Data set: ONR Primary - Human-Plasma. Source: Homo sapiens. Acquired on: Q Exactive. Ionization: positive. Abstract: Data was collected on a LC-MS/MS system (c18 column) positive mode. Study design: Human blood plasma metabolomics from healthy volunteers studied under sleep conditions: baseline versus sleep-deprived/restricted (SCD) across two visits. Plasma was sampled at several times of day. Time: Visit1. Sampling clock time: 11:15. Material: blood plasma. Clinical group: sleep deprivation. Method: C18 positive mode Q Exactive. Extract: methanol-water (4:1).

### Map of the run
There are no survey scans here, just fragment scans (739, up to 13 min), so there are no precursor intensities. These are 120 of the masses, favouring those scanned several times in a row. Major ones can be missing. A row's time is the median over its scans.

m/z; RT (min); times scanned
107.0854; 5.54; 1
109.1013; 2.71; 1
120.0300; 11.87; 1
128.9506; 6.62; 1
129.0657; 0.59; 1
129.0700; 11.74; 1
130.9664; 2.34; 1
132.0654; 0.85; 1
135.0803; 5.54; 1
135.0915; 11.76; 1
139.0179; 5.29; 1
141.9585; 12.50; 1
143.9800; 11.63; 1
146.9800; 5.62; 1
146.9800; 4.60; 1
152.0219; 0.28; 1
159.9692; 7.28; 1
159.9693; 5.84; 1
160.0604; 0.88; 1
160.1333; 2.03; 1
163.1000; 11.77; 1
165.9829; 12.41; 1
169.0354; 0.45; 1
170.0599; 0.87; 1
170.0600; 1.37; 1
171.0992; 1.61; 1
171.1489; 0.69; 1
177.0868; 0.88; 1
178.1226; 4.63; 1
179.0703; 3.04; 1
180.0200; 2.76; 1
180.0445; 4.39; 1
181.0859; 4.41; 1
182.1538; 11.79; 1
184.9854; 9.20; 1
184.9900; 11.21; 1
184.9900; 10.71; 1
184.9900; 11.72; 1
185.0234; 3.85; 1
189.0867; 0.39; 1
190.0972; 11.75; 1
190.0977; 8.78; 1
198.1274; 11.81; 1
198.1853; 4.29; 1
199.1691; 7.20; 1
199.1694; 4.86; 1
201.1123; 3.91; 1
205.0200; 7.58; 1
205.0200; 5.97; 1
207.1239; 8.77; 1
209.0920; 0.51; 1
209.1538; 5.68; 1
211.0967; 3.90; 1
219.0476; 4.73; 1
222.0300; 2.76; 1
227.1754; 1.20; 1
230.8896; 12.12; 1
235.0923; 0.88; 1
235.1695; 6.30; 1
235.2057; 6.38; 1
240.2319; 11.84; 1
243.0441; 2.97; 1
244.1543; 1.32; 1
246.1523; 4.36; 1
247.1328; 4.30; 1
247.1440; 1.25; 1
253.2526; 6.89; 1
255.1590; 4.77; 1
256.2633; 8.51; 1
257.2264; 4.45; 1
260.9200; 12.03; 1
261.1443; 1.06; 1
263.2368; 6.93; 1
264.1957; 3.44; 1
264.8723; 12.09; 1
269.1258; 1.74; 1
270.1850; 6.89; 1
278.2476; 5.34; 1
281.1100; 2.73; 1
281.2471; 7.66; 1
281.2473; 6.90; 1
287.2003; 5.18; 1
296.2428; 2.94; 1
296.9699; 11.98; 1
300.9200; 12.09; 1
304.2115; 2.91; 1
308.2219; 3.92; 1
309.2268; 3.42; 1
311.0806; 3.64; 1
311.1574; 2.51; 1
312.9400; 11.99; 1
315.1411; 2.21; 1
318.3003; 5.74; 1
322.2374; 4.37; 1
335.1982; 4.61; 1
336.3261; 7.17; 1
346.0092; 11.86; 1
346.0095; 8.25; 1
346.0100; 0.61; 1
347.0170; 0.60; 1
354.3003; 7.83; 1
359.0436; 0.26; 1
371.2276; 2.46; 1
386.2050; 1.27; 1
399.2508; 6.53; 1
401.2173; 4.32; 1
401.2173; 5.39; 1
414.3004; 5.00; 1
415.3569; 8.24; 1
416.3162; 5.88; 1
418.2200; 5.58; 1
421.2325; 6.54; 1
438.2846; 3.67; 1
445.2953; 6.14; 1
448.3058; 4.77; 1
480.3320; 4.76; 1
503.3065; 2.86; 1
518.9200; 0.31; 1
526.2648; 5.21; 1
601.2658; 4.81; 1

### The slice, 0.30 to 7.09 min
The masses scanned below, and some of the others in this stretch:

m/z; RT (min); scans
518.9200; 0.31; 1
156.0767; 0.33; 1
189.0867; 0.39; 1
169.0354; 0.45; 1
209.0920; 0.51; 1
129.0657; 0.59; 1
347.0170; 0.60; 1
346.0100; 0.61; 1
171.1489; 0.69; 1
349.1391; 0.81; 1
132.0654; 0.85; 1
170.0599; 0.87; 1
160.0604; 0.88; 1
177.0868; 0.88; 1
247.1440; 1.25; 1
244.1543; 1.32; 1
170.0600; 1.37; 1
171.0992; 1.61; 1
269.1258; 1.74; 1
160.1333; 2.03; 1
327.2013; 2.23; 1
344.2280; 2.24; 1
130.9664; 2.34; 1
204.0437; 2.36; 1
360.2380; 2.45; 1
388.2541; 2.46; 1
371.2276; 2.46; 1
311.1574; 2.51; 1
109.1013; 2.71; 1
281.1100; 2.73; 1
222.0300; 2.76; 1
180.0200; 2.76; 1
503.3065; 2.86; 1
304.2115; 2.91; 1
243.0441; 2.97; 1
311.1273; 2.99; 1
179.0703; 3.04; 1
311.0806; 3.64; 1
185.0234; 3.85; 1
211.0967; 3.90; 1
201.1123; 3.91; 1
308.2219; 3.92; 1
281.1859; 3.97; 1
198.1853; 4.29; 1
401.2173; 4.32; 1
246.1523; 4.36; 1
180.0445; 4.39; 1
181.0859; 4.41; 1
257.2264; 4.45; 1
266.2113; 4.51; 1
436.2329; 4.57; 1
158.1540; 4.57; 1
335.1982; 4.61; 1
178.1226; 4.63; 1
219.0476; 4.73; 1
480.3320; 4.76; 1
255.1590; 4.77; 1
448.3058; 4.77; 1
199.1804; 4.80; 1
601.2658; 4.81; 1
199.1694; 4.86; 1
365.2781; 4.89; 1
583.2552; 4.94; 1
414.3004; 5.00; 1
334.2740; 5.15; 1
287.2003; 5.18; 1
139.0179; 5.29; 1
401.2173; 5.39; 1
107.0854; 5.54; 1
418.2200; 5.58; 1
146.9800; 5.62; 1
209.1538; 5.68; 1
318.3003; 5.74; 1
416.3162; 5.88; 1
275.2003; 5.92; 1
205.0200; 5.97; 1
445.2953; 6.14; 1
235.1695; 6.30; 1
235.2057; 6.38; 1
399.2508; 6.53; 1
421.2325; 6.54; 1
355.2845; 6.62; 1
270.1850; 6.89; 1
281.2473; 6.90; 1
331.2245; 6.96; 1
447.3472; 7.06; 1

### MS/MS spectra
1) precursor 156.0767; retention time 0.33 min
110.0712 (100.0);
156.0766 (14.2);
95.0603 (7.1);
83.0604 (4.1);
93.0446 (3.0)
Composition C6H10N3O2+; not identified further. Estimated probability 1.00.
Assigned peaks: 83.0604 C4H7N2+; 95.0603 C5H7N2+; 110.0712 C5H8N3+; 156.0766 C6H10N3O2+ precursor

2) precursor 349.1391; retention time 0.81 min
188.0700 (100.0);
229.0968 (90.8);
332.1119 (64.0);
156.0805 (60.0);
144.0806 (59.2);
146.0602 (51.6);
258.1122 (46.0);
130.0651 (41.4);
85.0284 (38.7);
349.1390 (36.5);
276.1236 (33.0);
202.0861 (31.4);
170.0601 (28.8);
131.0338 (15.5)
Composition C17H21N2O6+; not identified further. Estimated probability 1.00.
Assigned peaks: 85.0284 C4H5O2+; 130.0651 C9H8N+; 131.0338 C5H7O4+; 144.0806 C10H10N+; 146.0602 C9H8NO+; 156.0805 C11H10N+; 170.0601 C11H8NO+; 188.0700 C11H10NO2+; 202.0861 C12H12NO2+; 229.0968 C13H13N2O2+; 258.1122 C15H16NO3+; 276.1236 C15H18NO4+; 332.1119 C17H18NO6+; 349.1390 C17H21N2O6+ precursor

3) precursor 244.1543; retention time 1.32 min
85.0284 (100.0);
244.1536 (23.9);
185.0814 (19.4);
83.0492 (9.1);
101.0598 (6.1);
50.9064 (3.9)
Composition C12H22NO4+; not identified further. Estimated probability 1.00. Class: Fatty Acyls.
Assigned peaks: 83.0492 C5H7O+; 85.0284 C4H5O2+; 101.0598 C5H9O2+; 185.0814 C9H13O4+; 244.1536 C12H22NO4+ precursor

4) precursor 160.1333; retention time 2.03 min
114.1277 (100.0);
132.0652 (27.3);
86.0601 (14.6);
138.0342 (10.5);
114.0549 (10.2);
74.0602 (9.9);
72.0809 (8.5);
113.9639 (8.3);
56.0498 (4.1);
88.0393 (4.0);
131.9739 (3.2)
Composition C8H18NO2+; not identified further. Estimated probability 1.00.
Assigned peaks: 56.0498 C3H6N+; 72.0809 C4H10N+; 74.0602 C3H8NO+; 86.0601 C4H8NO+; 88.0393 C3H6NO2+; 114.1277 C7H16N+

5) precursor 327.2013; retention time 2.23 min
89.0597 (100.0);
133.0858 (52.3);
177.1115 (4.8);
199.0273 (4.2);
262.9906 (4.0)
Composition C14H31O8+; not identified further. Estimated probability 1.00.
Assigned peaks: 89.0597 C4H9O2+; 133.0858 C6H13O3+; 177.1115 C8H17O4+

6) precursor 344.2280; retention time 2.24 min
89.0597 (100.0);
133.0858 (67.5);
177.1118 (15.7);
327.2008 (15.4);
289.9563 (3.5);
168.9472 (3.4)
Best structure, with high confidence: heptaethylene glycol, OCCOCCOCCOCCOCCOCCOCCO (C14H30O8, [M+NH4]+). Estimated probability 0.95.
Assigned peaks: 89.0597 C4H9O2+ (*CCOCCO); 133.0858 C6H13O3+ (*CCOCCOCCO); 177.1118 C8H17O4+ (*CCOCCOCCOCCO); 327.2008 C14H31O8+
Candidates for C14H30O8 [M+NH4]+, with the chance of each: heptaethylene glycol, OCCOCCOCCOCCOCCOCCOCCO 0.95; other 0.05

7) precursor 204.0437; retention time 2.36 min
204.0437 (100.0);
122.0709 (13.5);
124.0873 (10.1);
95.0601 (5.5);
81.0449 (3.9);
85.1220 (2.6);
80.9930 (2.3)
Composition C6H10N3O3S+; not identified further. Estimated probability 0.99.
Assigned peaks: 81.0449 C4H5N2+; 95.0601 C5H7N2+; 122.0709 C6H8N3+; 124.0873 C6H10N3+; 204.0437 C6H10N3O3S+ precursor

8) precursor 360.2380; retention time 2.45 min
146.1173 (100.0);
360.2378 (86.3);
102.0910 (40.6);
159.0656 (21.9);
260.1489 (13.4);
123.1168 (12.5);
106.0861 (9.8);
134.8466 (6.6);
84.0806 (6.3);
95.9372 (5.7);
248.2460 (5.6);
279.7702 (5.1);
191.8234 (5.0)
Ion C18H34NO6+, likely [M+H]+ of C18H33NO6; structure open. Estimated probability 0.96.
Assigned peaks: 84.0806 C5H10N+; 102.0910 C5H12NO+; 106.0861 C4H12NO2+; 123.1168 C9H15+; 146.1173 C7H16NO2+; 159.0656 C7H11O4+; 260.1489 C12H22NO5+; 360.2378 C18H34NO6+ precursor
Candidates for C18H33NO6 [M+H]+, with the chance of each: COC(=O)CCC(=O)OC1CC(C)(C)N(OCC(C)(C)O)C(C)(C)C1 0.04; CC(C)(O)CON1C(C)(C)CC(OC(=O)CCCC(=O)O)CC1(C)C 0.03; CC1(C)CC(O)CC(C)(C)N1CCOCCOC(=O)CCCC(=O)O (in silico) 0.03; other 0.90

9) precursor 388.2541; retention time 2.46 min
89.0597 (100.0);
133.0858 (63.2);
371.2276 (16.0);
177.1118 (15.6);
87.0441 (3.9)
Best structure, with high confidence: Octaethylene glycol, OCCOCCOCCOCCOCCOCCOCCOCCO (C16H34O9, [M+NH4]+). Estimated probability 0.90. Class: Organooxygen compounds.
Assigned peaks: 89.0597 C4H9O2+ (*CCOCCO); 133.0858 C6H13O3+ (*CCOCCOCCO); 177.1118 C8H17O4+ (*CCOCCOCCOCCO); 371.2276 C16H35O9+
Candidates for C16H34O9 [M+NH4]+, with the chance of each: Octaethylene glycol, OCCOCCOCCOCCOCCOCCOCCOCCO 0.90; other 0.10

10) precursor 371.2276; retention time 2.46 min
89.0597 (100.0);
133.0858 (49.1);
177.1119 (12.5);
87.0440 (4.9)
Appears at about the same time as scan 9, and together they fit one molecule, C16H34O9, as [M+NH4]+ there and [M+H]+ here. That would make the ion C16H35O9+.
Assigned peaks: 87.0440 C4H7O2+; 89.0597 C4H9O2+; 133.0858 C6H13O3+; 177.1119 C8H17O4+

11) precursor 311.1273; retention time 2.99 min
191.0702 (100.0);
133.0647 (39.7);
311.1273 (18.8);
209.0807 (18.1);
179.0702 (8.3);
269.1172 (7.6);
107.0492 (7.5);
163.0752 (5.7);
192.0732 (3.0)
Composition C19H19O4+; not identified further. Estimated probability 0.99.
Assigned peaks: 107.0492 C7H7O+; 133.0647 C9H9O+; 163.0752 C10H11O2+; 179.0702 C10H11O3+; 191.0702 C11H11O3+; 209.0807 C11H13O4+; 269.1172 C17H17O3+; 311.1273 C19H19O4+ precursor

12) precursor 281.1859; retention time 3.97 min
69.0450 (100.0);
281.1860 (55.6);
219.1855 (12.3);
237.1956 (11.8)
Ion C15H25N2O3+, likely [M+H]+ of C15H24N2O3; structure open. Estimated probability 0.79.
Assigned peaks: 69.0450 C3H5N2+; 219.1855 C14H23N2+; 237.1956 C14H25N2O+; 281.1860 C15H25N2O3+ precursor

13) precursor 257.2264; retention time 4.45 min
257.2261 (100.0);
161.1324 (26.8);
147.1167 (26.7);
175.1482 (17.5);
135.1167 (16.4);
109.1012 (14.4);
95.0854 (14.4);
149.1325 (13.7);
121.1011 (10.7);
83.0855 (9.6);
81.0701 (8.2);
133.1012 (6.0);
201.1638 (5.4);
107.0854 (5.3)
Composition C19H29+; not identified further. Estimated probability 1.00.
Assigned peaks: 81.0701 C6H9+; 83.0855 C6H11+; 95.0854 C7H11+; 107.0854 C8H11+; 109.1012 C8H13+; 121.1011 C9H13+; 133.1012 C10H13+; 135.1167 C10H15+; 147.1167 C11H15+; 149.1325 C11H17+; 161.1324 C12H17+; 175.1482 C13H19+; 201.1638 C15H21+; 257.2261 C19H29+ precursor
Candidates, with the chance of each: Androstane-3,17-diol, CC12CCC3C(CCC4CC(O)CCC43C)C1CCC2O as [M+H-2H2O]+ 0.17; CC12CCCC1C1CC=C3CC(O)CCC3(C)C1CC2 as [M+H-H2O]+ 0.09; CC12CCCC=C1CCC1C2CCC2(C)C(O)CCC12 as [M+H-H2O]+ 0.09; other 0.65

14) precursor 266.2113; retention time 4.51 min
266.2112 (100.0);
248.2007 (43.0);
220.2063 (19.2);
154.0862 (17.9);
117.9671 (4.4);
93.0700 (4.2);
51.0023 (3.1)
Composition C16H28NO2+; not identified further. Estimated probability 1.00.
Assigned peaks: 93.0700 C7H9+; 154.0862 C8H12NO2+; 220.2063 C15H26N+; 248.2007 C16H26NO+; 266.2112 C16H28NO2+ precursor

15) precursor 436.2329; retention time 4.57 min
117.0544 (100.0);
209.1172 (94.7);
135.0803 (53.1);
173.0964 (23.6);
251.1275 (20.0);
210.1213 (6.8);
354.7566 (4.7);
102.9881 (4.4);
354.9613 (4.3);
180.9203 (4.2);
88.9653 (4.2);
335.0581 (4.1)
Ion C23H34NO7+, likely [M+NH4]+ of C23H30O7; structure open. Estimated probability 0.99.
Assigned peaks: 117.0544 C5H9O3+; 135.0803 C9H11O+; 173.0964 C12H13O+; 209.1172 C12H17O3+; 251.1275 C14H19O4+
Candidates for C23H30O7 [M+NH4]+, with the chance of each: CC(=O)OCC(O)COc1ccc(C(C)(C)c2ccc(OCC(O)CO)cc2)cc1 (in silico) 0.20; CC(=O)OC(CO)COc1ccc(C(C)(C)c2ccc(OCC(O)CO)cc2)cc1 (in silico) 0.04; other 0.76

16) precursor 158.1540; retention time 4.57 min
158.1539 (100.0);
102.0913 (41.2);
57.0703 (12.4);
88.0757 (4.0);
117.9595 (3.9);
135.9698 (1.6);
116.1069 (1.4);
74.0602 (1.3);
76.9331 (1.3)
Ion C9H20NO+, likely [M+H]+ of C9H19NO; structure open. Estimated probability 0.99.
Assigned peaks: 57.0703 C4H9+; 88.0757 C4H10NO+; 102.0913 C5H12NO+; 158.1539 C9H20NO+ precursor

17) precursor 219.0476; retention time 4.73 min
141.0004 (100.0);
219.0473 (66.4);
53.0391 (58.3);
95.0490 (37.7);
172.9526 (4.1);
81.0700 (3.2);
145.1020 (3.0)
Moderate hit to Diphenylsulfone, O=S(=O)(c1ccccc1)c1ccccc1; C12H10O2S as [M+H]+. The formula is firmer than the structure.
Assigned peaks: 53.0391 C4H5+; 95.0490 C6H7O+; 141.0004 C6H5O2S+; 219.0473 C12H11O2S+ precursor

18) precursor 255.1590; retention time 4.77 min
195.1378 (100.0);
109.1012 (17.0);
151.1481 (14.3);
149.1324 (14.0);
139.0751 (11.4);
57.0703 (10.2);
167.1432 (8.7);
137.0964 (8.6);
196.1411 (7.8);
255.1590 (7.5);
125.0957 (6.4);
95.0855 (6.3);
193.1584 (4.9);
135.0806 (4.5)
Ion C14H23O4+, likely [M+H]+ of C14H22O4; structure open. Estimated probability 0.91.
Assigned peaks: 57.0703 C4H9+; 95.0855 C7H11+; 109.1012 C8H13+; 125.0957 C8H13O+; 135.0806 C9H11O+; 137.0964 C9H13O+; 139.0751 C8H11O2+; 149.1324 C11H17+; 151.1481 C11H19+; 167.1432 C11H19O+; 193.1584 C13H21O+; 195.1378 C12H19O2+; 255.1590 C14H23O4+ precursor

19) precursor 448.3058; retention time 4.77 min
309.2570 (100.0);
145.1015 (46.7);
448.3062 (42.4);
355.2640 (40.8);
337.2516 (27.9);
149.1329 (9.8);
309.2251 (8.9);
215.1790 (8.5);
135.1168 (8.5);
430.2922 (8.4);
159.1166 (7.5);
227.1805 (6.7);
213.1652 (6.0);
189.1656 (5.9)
Composition C26H42NO5+; not identified further. Estimated probability 1.00.
Assigned peaks: 135.1168 C10H15+; 145.1015 C11H13+; 149.1329 C11H17+; 159.1166 C12H15+; 215.1790 C16H23+; 309.2570 C23H33+; 337.2516 C24H33O+; 355.2640 C24H35O2+; 448.3062 C26H42NO5+ precursor

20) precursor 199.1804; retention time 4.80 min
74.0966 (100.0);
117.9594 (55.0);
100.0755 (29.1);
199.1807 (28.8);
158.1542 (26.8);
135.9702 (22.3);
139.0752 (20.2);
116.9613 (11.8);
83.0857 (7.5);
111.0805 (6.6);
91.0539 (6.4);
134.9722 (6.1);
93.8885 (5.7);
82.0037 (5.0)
Ion C11H23N2O+, likely [M+H]+ of C11H22N2O; structure open. Estimated probability 0.93.
Assigned peaks: 74.0966 C4H12N+; 83.0857 C6H11+; 91.0539 C7H7+; 100.0755 C5H10NO+; 111.0805 C7H11O+; 158.1542 C9H20NO+; 199.1807 C11H23N2O+ precursor
Candidates for C11H22N2O [M+H]+, with the chance of each: 3-cyclohexyl-1,1-diethylurea, CCN(CC)C(=O)NC1CCCCC1 0.38; other 0.62

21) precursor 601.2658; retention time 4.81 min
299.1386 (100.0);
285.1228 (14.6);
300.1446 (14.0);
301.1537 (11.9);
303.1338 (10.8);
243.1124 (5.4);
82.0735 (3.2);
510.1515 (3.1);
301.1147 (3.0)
Ion C33H37N4O7+, likely [M+H]+ of C33H36N4O7; structure open. Estimated probability 0.94.
Assigned peaks: 243.1124 C14H15N2O2+; 285.1228 C16H17N2O3+; 299.1386 C17H19N2O3+; 301.1537 C17H21N2O3+; 303.1338 C16H19N2O4+

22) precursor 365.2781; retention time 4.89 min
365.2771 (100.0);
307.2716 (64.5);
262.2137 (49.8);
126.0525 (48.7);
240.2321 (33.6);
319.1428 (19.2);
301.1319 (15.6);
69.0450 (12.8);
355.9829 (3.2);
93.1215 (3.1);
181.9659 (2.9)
Lauramidopropyl betaine, CCCCCCCCCCCC(=O)NCCC[N+](C)(C)CC(=O)[O-] or a close isomer (C19H38N2O3, [M+Na]+). Estimated probability 0.92. Class: Carboxylic acids and derivatives.
Assigned peaks: 69.0450 C3H5N2+; 126.0525 C4H9NNaO2+; 240.2321 C15H30NO+; 262.2137 C15H29NNaO+; 307.2716 C17H36N2NaO+; 365.2771 C19H38N2NaO3+ precursor

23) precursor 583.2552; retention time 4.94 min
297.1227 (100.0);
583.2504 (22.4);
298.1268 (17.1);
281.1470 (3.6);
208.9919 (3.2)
Composition C33H35N4O6+; not identified further. Estimated probability 0.94.
Assigned peaks: 297.1227 C17H17N2O3+; 583.2504 C33H35N4O6+ precursor

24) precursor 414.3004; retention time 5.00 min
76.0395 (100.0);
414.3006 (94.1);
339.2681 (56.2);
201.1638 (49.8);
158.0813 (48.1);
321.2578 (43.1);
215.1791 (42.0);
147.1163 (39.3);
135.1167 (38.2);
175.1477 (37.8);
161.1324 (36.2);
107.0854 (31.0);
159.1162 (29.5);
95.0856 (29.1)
Composition C26H40NO3+; not identified further. Estimated probability 1.00.
Assigned peaks: 76.0395 C2H6NO2+; 95.0856 C7H11+; 107.0854 C8H11+; 135.1167 C10H15+; 147.1163 C11H15+; 158.0813 C7H12NO3+; 159.1162 C12H15+; 161.1324 C12H17+; 175.1477 C13H19+; 201.1638 C15H21+; 215.1791 C16H23+; 321.2578 C24H33+; 339.2681 C24H35O+; 414.3006 C26H40NO3+ precursor

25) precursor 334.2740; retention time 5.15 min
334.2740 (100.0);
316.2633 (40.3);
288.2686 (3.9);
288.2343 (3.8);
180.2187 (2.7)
Composition C21H36NO2+; not identified further. Estimated probability 1.00.
Assigned peaks: 288.2686 C20H34N+; 316.2633 C21H34NO+; 334.2740 C21H36NO2+ precursor

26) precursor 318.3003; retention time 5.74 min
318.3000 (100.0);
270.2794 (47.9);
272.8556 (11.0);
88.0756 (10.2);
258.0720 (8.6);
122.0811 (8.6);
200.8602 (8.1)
Composition C18H40NO3+; not identified further. Estimated probability 0.99.
Assigned peaks: 88.0756 C4H10NO+; 122.0811 C4H12NO3+; 270.2794 C17H36NO+; 318.3000 C18H40NO3+ precursor
Candidates for C18H39NO3 [M+H]+, with the chance of each: N,N-bis(2-hydroxyethyl)tetradecan-1-amine oxide, CCCCCCCCCCCCCC[N+]([O-])(CCO)CCO 0.27; other 0.73

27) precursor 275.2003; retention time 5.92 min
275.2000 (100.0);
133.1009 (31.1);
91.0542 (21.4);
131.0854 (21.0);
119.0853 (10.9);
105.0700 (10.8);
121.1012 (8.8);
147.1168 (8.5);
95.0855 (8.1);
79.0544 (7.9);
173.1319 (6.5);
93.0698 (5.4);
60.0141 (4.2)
Composition C18H27O2+; not identified further. Estimated probability 1.00. Class: Fatty Acyls.
Assigned peaks: 79.0544 C6H7+; 91.0542 C7H7+; 93.0698 C7H9+; 95.0855 C7H11+; 105.0700 C8H9+; 119.0853 C9H11+; 121.1012 C9H13+; 131.0854 C10H11+; 133.1009 C10H13+; 147.1168 C11H15+; 173.1319 C13H17+; 275.2000 C18H27O2+ precursor

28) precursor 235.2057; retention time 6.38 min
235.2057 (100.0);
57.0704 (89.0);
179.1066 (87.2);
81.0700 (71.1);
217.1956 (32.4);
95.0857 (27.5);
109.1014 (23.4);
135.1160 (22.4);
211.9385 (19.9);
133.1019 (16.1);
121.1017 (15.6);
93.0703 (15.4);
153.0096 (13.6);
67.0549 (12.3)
Composition C16H27O+; not identified further. Estimated probability 0.99.
Assigned peaks: 57.0704 C4H9+; 67.0549 C5H7+; 81.0700 C6H9+; 93.0703 C7H9+; 95.0857 C7H11+; 109.1014 C8H13+; 121.1017 C9H13+; 133.1019 C10H13+; 135.1160 C10H15+; 217.1956 C16H25+; 235.2057 C16H27O+ precursor

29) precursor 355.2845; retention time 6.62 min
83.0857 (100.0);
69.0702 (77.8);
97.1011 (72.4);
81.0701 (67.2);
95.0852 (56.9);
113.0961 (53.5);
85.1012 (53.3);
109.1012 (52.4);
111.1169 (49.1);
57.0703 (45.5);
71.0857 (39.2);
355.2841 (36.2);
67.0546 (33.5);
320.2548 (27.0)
Composition C21H39O4+; not identified further. Estimated probability 1.00.
Assigned peaks: 57.0703 C4H9+; 67.0546 C5H7+; 69.0702 C5H9+; 71.0857 C5H11+; 81.0701 C6H9+; 83.0857 C6H11+; 85.1012 C6H13+; 95.0852 C7H11+; 97.1011 C7H13+; 109.1012 C8H13+; 111.1169 C8H15+; 113.0961 C7H13O+; 355.2841 C21H39O4+ precursor

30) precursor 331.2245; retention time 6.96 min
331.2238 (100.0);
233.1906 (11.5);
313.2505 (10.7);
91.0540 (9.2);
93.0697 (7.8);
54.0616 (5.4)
Composition C19H32NaO3+; not identified further. Another ion of the same compound would help confirm this. Estimated probability 0.92.
Assigned peaks: 91.0540 C7H7+; 93.0697 C7H9+; 233.1906 C16H25O+; 331.2238 C19H32NaO3+ precursor

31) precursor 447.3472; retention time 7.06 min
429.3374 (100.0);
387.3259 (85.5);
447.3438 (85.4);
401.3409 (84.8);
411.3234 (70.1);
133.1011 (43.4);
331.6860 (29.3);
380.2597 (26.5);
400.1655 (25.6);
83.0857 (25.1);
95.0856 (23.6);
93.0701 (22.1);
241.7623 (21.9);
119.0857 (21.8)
Composition C28H47O4+; not identified further. Estimated probability 0.98.
Assigned peaks: 83.0857 C6H11+; 93.0701 C7H9+; 95.0856 C7H11+; 119.0857 C9H11+; 133.1011 C10H13+; 387.3259 C26H43O2+; 401.3409 C27H45O2+; 429.3374 C28H45O3+; 447.3438 C28H47O4+ precursor
Candidates for C28H46O4 [M+H]+, with the chance of each: Ganocalidophin C, CC(CCC(C)C(C)(C)O)C1CCC2(O)C3=CC(=O)C4CC(O)CCC4(C)C3CCC12C 0.10; 3,5,9-Trihydroxyergost-7-en-6-one, CC(C)C(C)CCC(C)C1CCC2C3=CC(=O)C4(O)CC(O)CCC4(C)C3(O)CCC21C 0.03; other 0.87

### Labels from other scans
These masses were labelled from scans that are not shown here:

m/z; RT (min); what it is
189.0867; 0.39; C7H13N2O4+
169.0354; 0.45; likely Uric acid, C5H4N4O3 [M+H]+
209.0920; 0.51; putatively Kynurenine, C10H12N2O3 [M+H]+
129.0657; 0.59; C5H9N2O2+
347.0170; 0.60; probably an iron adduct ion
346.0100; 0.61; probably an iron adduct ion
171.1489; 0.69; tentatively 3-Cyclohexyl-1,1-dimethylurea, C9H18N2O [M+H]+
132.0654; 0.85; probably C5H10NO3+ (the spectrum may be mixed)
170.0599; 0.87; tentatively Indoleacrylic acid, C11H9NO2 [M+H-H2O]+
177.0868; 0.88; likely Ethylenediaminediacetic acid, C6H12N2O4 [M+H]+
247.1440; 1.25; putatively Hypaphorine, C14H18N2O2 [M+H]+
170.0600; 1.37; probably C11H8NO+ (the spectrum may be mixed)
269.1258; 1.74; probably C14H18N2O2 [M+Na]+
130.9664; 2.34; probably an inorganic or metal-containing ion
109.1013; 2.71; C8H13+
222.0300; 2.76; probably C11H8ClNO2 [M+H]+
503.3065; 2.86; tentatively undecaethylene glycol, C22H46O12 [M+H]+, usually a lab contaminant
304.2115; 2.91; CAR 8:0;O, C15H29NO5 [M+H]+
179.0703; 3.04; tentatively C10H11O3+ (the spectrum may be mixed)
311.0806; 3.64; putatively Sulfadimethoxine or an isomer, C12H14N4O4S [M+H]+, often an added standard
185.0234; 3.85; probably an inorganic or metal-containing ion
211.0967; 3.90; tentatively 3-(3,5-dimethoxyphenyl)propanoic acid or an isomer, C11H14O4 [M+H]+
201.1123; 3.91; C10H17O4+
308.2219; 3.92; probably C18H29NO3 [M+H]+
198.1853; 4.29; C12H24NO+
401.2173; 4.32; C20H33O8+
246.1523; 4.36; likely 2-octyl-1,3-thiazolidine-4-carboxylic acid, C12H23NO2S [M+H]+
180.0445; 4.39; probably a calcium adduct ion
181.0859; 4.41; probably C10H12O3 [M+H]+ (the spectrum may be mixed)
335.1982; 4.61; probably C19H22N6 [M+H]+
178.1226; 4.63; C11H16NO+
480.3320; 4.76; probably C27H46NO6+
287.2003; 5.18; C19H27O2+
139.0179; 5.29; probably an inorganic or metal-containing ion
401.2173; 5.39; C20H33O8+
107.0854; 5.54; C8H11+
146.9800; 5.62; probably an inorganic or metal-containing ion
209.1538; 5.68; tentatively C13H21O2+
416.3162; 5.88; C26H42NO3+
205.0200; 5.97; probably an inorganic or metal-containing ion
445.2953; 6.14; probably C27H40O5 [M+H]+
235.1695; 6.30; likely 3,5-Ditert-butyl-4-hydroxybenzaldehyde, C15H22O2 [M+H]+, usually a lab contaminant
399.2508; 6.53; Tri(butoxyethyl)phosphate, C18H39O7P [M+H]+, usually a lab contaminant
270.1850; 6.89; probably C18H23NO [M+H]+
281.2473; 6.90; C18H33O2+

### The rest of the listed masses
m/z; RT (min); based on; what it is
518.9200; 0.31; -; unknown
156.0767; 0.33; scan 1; C6H10N3O2+
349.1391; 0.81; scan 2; C17H21N2O6+
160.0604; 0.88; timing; probably [M+H-NH3]+ of the molecule that gives 177.0868 (likely Ethylenediaminediacetic acid)
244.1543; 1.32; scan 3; C12H22NO4+
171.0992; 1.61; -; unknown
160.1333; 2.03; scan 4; C8H18NO2+
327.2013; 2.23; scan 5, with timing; probably [M+H]+ of the molecule that gives 344.2280 (heptaethylene glycol), usually a lab contaminant
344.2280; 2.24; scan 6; heptaethylene glycol, C14H30O8 [M+NH4]+, usually a lab contaminant
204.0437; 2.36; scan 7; C6H10N3O3S+
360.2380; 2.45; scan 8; probably C18H33NO6 [M+H]+
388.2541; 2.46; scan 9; Octaethylene glycol, C16H34O9 [M+NH4]+, usually a lab contaminant
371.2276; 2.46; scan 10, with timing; probably [M+H]+ of the molecule that gives 388.2541 (Octaethylene glycol), usually a lab contaminant
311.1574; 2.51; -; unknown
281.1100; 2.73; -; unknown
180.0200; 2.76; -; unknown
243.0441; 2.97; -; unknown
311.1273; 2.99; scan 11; C19H19O4+
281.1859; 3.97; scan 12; probably C15H24N2O3 [M+H]+
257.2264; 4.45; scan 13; C19H29+
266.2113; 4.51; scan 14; C16H28NO2+
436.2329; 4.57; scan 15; probably C23H30O7 [M+NH4]+
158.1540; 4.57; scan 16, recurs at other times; probably C9H19NO [M+H]+ (perhaps background, or a peak's tail)
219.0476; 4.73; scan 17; tentatively Diphenylsulfone or an isomer, C12H10O2S [M+H]+, usually a lab contaminant
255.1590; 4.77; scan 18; probably C14H22O4 [M+H]+
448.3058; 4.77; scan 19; C26H42NO5+
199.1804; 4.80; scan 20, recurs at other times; probably C11H22N2O [M+H]+ (perhaps background, or a peak's tail)
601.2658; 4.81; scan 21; probably C33H36N4O7 [M+H]+
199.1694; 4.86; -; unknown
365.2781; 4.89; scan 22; Lauramidopropyl betaine or an isomer, C19H38N2O3 [M+Na]+, usually a lab contaminant
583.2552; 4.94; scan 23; C33H35N4O6+
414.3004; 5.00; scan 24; C26H40NO3+
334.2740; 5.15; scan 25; C21H36NO2+
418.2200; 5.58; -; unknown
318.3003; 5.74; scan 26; C18H40NO3+
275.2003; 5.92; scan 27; C18H27O2+
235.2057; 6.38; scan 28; C16H27O+
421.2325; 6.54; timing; probably [M+Na]+ of the molecule that gives 399.2508 (Tri(butoxyethyl)phosphate), usually a lab contaminant
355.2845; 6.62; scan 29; C21H39O4+
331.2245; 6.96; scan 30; probably C19H32NaO3+
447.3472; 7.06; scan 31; C28H47O4+

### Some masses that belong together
- At 0.88 min, 2 masses probably come from one molecule, likely Ethylenediaminediacetic acid (C6H12N2O4): 177.0868 [M+H]+ and 160.0604 [M+H-NH3]+.
- At 2.24 min, 2 masses probably come from one molecule, heptaethylene glycol (C14H30O8), usually a lab contaminant: 344.2280 [M+NH4]+ and 327.2013 [M+H]+.
- At 2.46 min, 2 masses probably come from one molecule, Octaethylene glycol (C16H34O9), usually a lab contaminant: 388.2541 [M+NH4]+ and 371.2276 [M+H]+.
- At 6.53 min, 2 masses probably come from one molecule, Tri(butoxyethyl)phosphate (C18H39O7P), usually a lab contaminant: 399.2508 [M+H]+ and 421.2325 [M+Na]+.